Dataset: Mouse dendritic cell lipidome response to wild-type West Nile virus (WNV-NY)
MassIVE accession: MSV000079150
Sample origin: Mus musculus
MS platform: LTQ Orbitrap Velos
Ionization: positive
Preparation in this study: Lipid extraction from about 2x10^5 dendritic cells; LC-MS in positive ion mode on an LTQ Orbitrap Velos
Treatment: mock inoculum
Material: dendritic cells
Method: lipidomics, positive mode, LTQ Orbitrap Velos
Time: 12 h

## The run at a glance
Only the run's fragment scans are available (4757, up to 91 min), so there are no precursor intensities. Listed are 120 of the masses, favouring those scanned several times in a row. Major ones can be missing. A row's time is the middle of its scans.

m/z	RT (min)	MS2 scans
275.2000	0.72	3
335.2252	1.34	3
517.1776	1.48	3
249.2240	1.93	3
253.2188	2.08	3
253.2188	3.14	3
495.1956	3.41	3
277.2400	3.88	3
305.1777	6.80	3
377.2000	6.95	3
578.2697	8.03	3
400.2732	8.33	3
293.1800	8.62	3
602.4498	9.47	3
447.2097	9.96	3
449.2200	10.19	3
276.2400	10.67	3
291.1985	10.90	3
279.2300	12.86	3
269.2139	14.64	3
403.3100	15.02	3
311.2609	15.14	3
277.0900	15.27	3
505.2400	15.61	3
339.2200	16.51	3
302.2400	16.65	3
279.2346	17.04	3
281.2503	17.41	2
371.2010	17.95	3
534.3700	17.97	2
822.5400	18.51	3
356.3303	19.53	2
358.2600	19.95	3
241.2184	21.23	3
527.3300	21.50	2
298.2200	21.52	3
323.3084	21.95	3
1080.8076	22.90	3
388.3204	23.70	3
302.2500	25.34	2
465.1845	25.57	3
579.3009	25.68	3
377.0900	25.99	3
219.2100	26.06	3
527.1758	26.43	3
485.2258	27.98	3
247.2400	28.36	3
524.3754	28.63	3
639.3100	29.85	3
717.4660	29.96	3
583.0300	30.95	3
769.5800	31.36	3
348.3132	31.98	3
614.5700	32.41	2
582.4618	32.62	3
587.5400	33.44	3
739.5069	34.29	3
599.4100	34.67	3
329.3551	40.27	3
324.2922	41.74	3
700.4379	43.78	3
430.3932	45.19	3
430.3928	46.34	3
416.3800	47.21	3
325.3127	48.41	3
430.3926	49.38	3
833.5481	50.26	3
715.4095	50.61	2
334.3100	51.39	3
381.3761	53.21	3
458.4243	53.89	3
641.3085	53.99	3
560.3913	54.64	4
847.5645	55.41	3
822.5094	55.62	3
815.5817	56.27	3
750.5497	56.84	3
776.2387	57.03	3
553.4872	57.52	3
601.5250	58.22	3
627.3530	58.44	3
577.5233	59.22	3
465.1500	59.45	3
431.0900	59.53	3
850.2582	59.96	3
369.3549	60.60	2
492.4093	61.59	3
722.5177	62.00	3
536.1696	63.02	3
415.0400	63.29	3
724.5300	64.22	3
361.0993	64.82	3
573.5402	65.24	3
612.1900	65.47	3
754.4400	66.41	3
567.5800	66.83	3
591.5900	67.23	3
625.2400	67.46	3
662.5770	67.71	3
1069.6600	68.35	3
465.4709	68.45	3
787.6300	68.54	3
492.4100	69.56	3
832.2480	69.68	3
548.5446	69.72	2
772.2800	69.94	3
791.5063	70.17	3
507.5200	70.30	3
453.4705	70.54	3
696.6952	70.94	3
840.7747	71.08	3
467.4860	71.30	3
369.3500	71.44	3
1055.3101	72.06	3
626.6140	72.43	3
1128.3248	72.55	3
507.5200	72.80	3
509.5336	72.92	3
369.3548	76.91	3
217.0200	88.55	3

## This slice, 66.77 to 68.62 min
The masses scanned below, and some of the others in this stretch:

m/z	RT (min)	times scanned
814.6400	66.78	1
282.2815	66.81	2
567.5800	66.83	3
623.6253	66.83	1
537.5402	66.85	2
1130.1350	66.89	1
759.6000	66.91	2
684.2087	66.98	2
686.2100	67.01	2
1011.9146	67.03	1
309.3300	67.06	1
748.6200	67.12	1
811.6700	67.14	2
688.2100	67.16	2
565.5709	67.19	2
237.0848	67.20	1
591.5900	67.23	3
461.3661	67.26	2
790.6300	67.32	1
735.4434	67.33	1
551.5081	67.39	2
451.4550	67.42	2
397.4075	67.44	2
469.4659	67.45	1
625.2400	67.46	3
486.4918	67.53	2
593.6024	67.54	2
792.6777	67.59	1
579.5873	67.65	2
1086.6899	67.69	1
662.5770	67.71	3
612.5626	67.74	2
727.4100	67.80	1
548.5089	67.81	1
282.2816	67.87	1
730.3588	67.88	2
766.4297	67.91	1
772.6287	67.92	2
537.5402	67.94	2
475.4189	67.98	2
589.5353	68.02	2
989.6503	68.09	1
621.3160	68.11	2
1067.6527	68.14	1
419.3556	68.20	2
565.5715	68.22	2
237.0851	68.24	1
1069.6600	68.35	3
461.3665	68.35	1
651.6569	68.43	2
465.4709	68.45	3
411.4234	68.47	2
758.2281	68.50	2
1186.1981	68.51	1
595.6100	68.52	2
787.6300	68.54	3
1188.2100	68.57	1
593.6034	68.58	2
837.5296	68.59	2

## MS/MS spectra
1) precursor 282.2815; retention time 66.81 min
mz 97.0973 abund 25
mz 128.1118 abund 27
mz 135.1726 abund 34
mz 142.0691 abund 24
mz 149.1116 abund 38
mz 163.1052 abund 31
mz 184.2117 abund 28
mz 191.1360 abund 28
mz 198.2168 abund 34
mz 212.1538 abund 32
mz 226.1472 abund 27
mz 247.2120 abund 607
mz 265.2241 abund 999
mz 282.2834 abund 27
Ion formula probably C18H36NO+. Much of the strong signal is not assigned to this ion.

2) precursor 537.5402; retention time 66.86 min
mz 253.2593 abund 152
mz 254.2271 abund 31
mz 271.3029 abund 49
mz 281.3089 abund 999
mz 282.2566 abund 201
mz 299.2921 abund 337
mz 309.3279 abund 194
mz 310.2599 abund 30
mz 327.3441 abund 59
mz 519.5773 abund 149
Ion formula probably C34H69N2O2+.
Peaks:
- m/z 309.3279 C20H41N2+

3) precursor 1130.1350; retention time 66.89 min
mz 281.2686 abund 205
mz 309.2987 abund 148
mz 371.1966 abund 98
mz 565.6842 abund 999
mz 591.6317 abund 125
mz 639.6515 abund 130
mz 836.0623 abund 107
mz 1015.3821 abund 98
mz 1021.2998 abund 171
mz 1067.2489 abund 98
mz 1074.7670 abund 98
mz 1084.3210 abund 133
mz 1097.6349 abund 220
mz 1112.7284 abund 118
Ion formula probably C72H145N4O4+. Another ion of the same compound would help confirm this.

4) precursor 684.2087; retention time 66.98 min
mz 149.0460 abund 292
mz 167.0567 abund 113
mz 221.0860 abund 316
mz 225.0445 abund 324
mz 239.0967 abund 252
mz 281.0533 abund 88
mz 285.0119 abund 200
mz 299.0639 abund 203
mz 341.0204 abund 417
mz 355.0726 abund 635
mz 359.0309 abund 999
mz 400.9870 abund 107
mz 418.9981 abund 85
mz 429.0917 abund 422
Likely siloxane background ion.

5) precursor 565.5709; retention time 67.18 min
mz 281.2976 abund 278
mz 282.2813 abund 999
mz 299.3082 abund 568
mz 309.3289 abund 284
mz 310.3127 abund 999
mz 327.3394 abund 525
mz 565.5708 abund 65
Likely N-[2-(hexadecanoylamino)ethyl]octadecanamide, CCCCCCCCCCCCCCCCCC(=O)NCCNC(=O)CCCCCCCCCCCCCCC or a close isomer (C36H72N2O2, [M+H]+).
Peaks:
- m/z 565.5708 C36H73N2O2+ (precursor)
- m/z 327.3394 C20H43N2O+
- m/z 310.3127 C20H40NO+
- m/z 309.3289 C20H41N2+
- m/z 299.3082 C18H39N2O+
- m/z 282.2813 C18H36NO+
- m/z 281.2976 C18H37N2+

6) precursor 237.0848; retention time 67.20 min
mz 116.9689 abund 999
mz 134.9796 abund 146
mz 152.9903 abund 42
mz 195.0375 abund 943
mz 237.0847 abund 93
Probably not a sample metabolite as such: calcium adduct ion, CaC8H21O3S+.

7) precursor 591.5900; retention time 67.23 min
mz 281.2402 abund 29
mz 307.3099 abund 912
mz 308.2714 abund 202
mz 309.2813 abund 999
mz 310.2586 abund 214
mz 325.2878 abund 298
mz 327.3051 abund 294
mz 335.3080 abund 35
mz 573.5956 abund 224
Ion formula C38H75N2O2+; adduct and structure open. This scan alone may not settle the call.

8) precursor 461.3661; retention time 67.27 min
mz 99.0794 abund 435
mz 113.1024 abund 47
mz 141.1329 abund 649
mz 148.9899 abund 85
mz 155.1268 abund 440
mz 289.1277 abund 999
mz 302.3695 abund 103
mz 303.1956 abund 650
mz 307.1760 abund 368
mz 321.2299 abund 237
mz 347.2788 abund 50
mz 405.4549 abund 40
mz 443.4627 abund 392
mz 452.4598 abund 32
Ion formula C29H49O4+; adduct and structure open. This scan alone may not settle the call. Much of the strong signal is not assigned to this ion.

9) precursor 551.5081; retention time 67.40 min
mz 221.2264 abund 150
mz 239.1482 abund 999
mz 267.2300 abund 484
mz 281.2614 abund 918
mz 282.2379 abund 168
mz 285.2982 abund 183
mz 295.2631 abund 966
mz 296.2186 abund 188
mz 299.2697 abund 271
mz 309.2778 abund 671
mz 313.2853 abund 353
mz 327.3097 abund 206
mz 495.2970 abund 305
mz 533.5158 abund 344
Ion formula probably C35H67O4+. This scan alone may not settle the call.

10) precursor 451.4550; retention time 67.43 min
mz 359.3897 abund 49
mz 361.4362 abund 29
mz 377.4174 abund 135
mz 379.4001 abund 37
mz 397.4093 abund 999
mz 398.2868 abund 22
Ion formula probably C30H59O2+. Another ion of the same compound would help confirm this. Much of the strong signal is not assigned to this ion.

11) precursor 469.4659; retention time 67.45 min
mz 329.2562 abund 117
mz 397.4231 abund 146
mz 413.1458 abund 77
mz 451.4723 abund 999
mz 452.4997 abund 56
Ion formula probably C30H61O3+. This scan alone may not settle the call.

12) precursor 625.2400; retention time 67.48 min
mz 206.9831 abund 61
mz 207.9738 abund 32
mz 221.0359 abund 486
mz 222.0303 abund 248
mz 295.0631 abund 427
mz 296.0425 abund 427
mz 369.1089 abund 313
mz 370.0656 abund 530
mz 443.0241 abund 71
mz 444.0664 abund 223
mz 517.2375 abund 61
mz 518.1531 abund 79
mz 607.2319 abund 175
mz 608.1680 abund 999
Likely siloxane background ion. This scan alone may not settle the call.

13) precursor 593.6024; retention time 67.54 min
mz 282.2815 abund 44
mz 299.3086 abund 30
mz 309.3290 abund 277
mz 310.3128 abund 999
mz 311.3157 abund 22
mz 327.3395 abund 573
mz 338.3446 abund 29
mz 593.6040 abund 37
Likely CCCCCCCCCCCCCCCCCC(=O)NCCNC(=O)CCCCCCCCCCCCCCCCC or a close isomer (C38H76N2O2, [M+H]+). Likely class: Fatty Acyls.
Peaks:
- m/z 593.6040 C38H77N2O2+ (precursor)
- m/z 327.3395 C20H43N2O+
- m/z 310.3128 C20H40NO+
- m/z 309.3290 C20H41N2+
- m/z 282.2815 C18H36NO+

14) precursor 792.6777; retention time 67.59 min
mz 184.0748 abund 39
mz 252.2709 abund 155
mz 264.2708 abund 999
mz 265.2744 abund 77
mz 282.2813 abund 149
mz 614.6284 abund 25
Tentatively the lipid HexCer 42:2;O2 (C48H91NO8, [M+H-H2O]+).
Peaks:
- m/z 282.2813 C18H36NO+
- m/z 264.2708 C18H34N+
- m/z 252.2709 C17H34N+

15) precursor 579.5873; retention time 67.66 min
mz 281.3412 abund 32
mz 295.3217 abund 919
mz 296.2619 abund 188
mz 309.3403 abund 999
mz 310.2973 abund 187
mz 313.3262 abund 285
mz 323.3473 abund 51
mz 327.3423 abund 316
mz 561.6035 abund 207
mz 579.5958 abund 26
Ion formula C37H75N2O2+; adduct and structure open. This scan alone may not settle the call.

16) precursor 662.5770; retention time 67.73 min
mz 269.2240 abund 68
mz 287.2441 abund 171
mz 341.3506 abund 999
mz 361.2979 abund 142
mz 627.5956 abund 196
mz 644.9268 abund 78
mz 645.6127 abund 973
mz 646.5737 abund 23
Ion formula C41H76NO5+; adduct and structure open. This scan alone may not settle the call. Much of the strong signal is not assigned to this ion.

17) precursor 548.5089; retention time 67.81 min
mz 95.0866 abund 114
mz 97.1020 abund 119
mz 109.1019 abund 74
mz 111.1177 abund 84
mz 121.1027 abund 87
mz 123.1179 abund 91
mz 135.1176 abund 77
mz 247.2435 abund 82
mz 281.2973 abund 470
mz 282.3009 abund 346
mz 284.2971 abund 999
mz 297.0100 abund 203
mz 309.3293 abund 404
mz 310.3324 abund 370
By mass alone: 135.1176 C10H15+, 123.1179 C9H15+, 121.1027 C9H13+, 111.1177 C8H15+, 109.1019 C8H13+, 97.1020 C7H13+, 95.0866 C7H11+. No confident formula. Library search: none.

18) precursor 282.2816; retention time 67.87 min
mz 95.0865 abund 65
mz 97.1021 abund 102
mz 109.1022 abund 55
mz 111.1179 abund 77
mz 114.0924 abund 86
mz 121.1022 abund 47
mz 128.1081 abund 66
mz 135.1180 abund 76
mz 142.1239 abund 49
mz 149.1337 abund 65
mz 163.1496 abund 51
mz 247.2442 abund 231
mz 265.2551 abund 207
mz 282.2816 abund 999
Tentatively the lipid FA 18:1 amide (C18H35NO, [M+H]+).
Peaks:
- m/z 282.2816 C18H36NO+ (precursor)
- m/z 265.2551 C18H33O+ (NH3 lost)
- m/z 247.2442 C18H31+ (H2O + NH3 lost)
- m/z 149.1337 C11H17+
- m/z 142.1239 C8H16NO+
- m/z 135.1180 C10H15+
- m/z 128.1081 C7H14NO+
- m/z 121.1022 C9H13+
- m/z 114.0924 C6H12NO+
- m/z 111.1179 C8H15+
- m/z 109.1022 C8H13+
- m/z 97.1021 C7H13+
- m/z 95.0865 C7H11+

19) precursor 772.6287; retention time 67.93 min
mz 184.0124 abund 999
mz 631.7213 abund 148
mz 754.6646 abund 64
Ion formula probably C44H87NO7P+.

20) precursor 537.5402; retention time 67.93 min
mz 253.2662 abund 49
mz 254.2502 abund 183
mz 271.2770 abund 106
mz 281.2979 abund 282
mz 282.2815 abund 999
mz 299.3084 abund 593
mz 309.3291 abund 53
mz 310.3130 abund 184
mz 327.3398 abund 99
Likely formula C34H68N2O2 ([M+H]+, ion C34H69N2O2+).
Peaks:
- m/z 327.3398 C20H43N2O+
- m/z 310.3130 C20H40NO+
- m/z 309.3291 C20H41N2+
- m/z 299.3084 C18H39N2O+
- m/z 282.2815 C18H36NO+
- m/z 281.2979 C18H37N2+
- m/z 271.2770 C16H35N2O+
- m/z 254.2502 C16H32NO+
- m/z 253.2662 C16H33N2+

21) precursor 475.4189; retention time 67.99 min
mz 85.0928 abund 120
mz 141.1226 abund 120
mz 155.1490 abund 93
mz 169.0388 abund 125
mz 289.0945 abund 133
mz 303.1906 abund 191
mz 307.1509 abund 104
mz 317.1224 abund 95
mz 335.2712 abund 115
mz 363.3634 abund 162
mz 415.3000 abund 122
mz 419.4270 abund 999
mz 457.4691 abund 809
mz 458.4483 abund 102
Ion formula probably C31H55O3+.

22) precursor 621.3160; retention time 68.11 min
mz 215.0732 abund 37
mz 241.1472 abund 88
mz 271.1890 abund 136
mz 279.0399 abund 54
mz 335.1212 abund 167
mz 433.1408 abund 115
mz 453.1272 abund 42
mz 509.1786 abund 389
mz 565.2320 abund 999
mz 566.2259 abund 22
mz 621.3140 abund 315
Ion formula C33H51O7P2+; adduct and structure open. This scan alone may not settle the call. Much of the strong signal is not assigned to this ion.

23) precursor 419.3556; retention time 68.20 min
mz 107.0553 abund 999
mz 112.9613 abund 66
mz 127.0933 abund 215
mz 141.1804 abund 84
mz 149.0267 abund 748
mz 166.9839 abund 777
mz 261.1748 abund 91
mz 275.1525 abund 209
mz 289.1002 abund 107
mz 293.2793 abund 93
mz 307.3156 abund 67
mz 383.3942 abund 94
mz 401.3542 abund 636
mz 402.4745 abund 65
Ion formula C27H47O3+; adduct and structure open. This scan alone may not settle the call. Much of the strong signal is not assigned to this ion.

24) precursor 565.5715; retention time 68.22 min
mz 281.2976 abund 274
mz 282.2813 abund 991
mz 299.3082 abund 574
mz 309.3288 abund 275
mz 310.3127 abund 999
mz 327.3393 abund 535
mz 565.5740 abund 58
Likely N-[2-(hexadecanoylamino)ethyl]octadecanamide, CCCCCCCCCCCCCCCCCC(=O)NCCNC(=O)CCCCCCCCCCCCCCC or a close isomer (C36H72N2O2, [M+H]+). Likely class: Fatty Acyls.
Peaks:
- m/z 565.5740 C36H73N2O2+ (precursor)
- m/z 327.3393 C20H43N2O+
- m/z 310.3127 C20H40NO+
- m/z 309.3288 C20H41N2+
- m/z 299.3082 C18H39N2O+
- m/z 282.2813 C18H36NO+
- m/z 281.2976 C18H37N2+

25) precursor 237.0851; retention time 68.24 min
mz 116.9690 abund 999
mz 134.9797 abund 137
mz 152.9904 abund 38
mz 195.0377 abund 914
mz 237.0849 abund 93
Probably not a sample metabolite as such: calcium adduct ion, CaC8H21O3S+.

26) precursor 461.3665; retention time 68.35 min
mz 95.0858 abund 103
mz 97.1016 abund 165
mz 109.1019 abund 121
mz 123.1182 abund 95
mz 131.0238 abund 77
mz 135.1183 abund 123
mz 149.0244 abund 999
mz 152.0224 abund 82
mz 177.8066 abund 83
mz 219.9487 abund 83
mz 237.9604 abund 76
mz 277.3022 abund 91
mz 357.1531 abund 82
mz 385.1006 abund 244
Likely formula C29H48O4 ([M+H]+, ion C29H49O4+).
Candidates for C29H48O4 [M+H]+, with the chance of each:
- 24% 1-O-decyl 2-O-undecyl benzene-1,2-dicarboxylate, CCCCCCCCCCCOC(=O)c1ccccc1C(=O)OCCCCCCCCCC
- 9% 1-O-decyl 2-O-(9-methyldecyl) benzene-1,2-dicarboxylate, CCCCCCCCCCOC(=O)c1ccccc1C(=O)OCCCCCCCCC(C)C
- 7% 2-O-(8-methylnonyl) 1-O-undecyl benzene-1,2-dicarboxylate, CCCCCCCCCCCOC(=O)c1ccccc1C(=O)OCCCCCCCC(C)C
- 60% none of these
Peaks:
- m/z 149.0244 C8H5O3+
- m/z 135.1183 C10H15+
- m/z 123.1182 C9H15+
- m/z 109.1019 C8H13+
- m/z 97.1016 C7H13+
- m/z 95.0858 C7H11+

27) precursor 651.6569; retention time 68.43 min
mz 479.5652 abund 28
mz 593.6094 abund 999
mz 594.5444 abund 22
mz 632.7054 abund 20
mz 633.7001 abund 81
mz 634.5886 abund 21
Likely inorganic or metal-containing ion.

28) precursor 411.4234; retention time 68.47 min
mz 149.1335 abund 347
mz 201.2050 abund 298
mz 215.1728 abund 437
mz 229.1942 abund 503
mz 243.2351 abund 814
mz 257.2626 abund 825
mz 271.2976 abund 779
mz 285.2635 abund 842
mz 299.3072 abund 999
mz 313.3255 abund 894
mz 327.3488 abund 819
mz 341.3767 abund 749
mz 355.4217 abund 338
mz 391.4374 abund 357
Ion formula probably C27H55O2+. This scan alone may not settle the call. Much of the strong signal is not assigned to this ion.

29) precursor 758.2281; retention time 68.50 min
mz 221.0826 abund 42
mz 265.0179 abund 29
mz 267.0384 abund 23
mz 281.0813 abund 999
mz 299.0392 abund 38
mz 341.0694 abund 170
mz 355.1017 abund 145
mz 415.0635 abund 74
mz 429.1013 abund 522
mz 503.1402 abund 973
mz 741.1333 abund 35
Likely siloxane background ion. This scan alone may not settle the call.

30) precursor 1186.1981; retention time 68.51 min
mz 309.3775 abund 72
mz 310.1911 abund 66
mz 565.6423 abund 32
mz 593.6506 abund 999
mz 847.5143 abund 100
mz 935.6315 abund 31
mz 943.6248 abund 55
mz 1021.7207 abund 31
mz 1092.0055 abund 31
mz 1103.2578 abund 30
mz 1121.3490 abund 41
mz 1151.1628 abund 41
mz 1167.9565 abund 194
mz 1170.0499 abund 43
Ion formula C76H153N4O4+; adduct and structure open. Another ion of the same compound would help confirm this. Much of the strong signal is not assigned to this ion.

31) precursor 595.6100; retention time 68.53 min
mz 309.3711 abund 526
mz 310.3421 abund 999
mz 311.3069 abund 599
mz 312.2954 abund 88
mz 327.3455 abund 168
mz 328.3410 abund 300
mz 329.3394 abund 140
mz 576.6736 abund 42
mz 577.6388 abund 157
Ion formula C38H77N2O2+; adduct and structure open. The selected precursor is its M+2 isotope peak.

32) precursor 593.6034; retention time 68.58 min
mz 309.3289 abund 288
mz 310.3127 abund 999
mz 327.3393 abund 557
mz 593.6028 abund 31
Likely CCCCCCCCCCCCCCCCCC(=O)NCCNC(=O)CCCCCCCCCCCCCCCCC or a close isomer (C38H76N2O2, [M+H]+).
Peaks:
- m/z 593.6028 C38H77N2O2+ (precursor)
- m/z 327.3393 C20H43N2O+
- m/z 310.3127 C20H40NO+
- m/z 309.3289 C20H41N2+

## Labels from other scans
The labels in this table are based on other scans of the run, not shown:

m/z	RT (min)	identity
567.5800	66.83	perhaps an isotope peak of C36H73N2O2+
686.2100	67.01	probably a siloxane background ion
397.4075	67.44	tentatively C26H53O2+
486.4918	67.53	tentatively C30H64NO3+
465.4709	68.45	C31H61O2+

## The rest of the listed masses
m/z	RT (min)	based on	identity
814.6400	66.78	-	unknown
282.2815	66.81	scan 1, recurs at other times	tentatively C18H36NO+ (the spectrum may be mixed) (perhaps background, or a peak's tail)
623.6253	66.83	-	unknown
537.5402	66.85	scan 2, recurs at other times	tentatively C34H69N2O2+ (perhaps background, or a peak's tail)
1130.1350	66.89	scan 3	tentatively C72H145N4O4+
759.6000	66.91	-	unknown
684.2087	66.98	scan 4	probably a siloxane background ion
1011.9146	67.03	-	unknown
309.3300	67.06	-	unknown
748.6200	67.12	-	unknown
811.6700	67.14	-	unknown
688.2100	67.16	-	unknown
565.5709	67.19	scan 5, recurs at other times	likely N-[2-(hexadecanoylamino)ethyl]octadecanamide or an isomer, C36H72N2O2 [M+H]+, usually a lab contaminant (perhaps background, or a peak's tail)
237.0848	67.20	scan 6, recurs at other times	probably a calcium adduct ion (perhaps background, or a peak's tail)
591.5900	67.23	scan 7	probably C38H75N2O2+
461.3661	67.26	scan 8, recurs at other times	probably C29H49O4+ (the spectrum may be mixed) (perhaps background, or a peak's tail)
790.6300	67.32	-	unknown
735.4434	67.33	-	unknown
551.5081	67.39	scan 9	tentatively C35H67O4+
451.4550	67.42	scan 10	tentatively C30H59O2+ (the spectrum may be mixed)
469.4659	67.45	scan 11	tentatively C30H61O3+
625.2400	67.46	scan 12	probably a siloxane background ion
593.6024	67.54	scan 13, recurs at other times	likely CCCCCCCCCCCCCCCCCC(=O)NCCNC(=O)CCCCCCCCCCCCCCCCC or an isomer, C38H76N2O2 [M+H]+, usually a lab contaminant (perhaps background, or a peak's tail)
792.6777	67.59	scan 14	tentatively HexCer 42:2;O2, C48H91NO8 [M+H-H2O]+
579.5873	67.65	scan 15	probably C37H75N2O2+
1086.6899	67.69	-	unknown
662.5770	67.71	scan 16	probably C41H76NO5+ (the spectrum may be mixed)
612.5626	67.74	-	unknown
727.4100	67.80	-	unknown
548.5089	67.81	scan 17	unknown
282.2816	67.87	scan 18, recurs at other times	tentatively FA 18:1 amide, C18H35NO [M+H]+, usually a lab contaminant (perhaps background, or a peak's tail)
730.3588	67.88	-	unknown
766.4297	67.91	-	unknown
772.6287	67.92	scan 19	tentatively C44H87NO7P+
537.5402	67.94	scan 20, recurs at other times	probably C34H68N2O2 [M+H]+ (perhaps background, or a peak's tail)
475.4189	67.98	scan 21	tentatively C31H55O3+
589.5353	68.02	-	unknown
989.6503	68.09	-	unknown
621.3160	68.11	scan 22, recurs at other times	probably C33H51O7P2+ (the spectrum may be mixed) (perhaps background, or a peak's tail)
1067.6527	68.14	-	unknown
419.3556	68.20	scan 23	probably C27H47O3+ (the spectrum may be mixed)
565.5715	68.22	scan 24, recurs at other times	likely N-[2-(hexadecanoylamino)ethyl]octadecanamide or an isomer, C36H72N2O2 [M+H]+, usually a lab contaminant (perhaps background, or a peak's tail)
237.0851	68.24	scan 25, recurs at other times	probably a calcium adduct ion (perhaps background, or a peak's tail)
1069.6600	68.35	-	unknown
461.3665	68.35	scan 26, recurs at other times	probably C29H48O4 [M+H]+ (perhaps background, or a peak's tail)
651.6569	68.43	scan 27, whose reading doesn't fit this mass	unknown
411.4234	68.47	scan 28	tentatively C27H55O2+ (the spectrum may be mixed)
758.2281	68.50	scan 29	probably a siloxane background ion
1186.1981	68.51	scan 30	probably C76H153N4O4+ (the spectrum may be mixed)
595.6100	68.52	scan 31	perhaps an isotope peak of C38H77N2O2+
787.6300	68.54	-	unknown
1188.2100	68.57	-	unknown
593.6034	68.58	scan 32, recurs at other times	likely CCCCCCCCCCCCCCCCCC(=O)NCCNC(=O)CCCCCCCCCCCCCCCCC or an isomer, C38H76N2O2 [M+H]+, usually a lab contaminant (perhaps background, or a peak's tail)
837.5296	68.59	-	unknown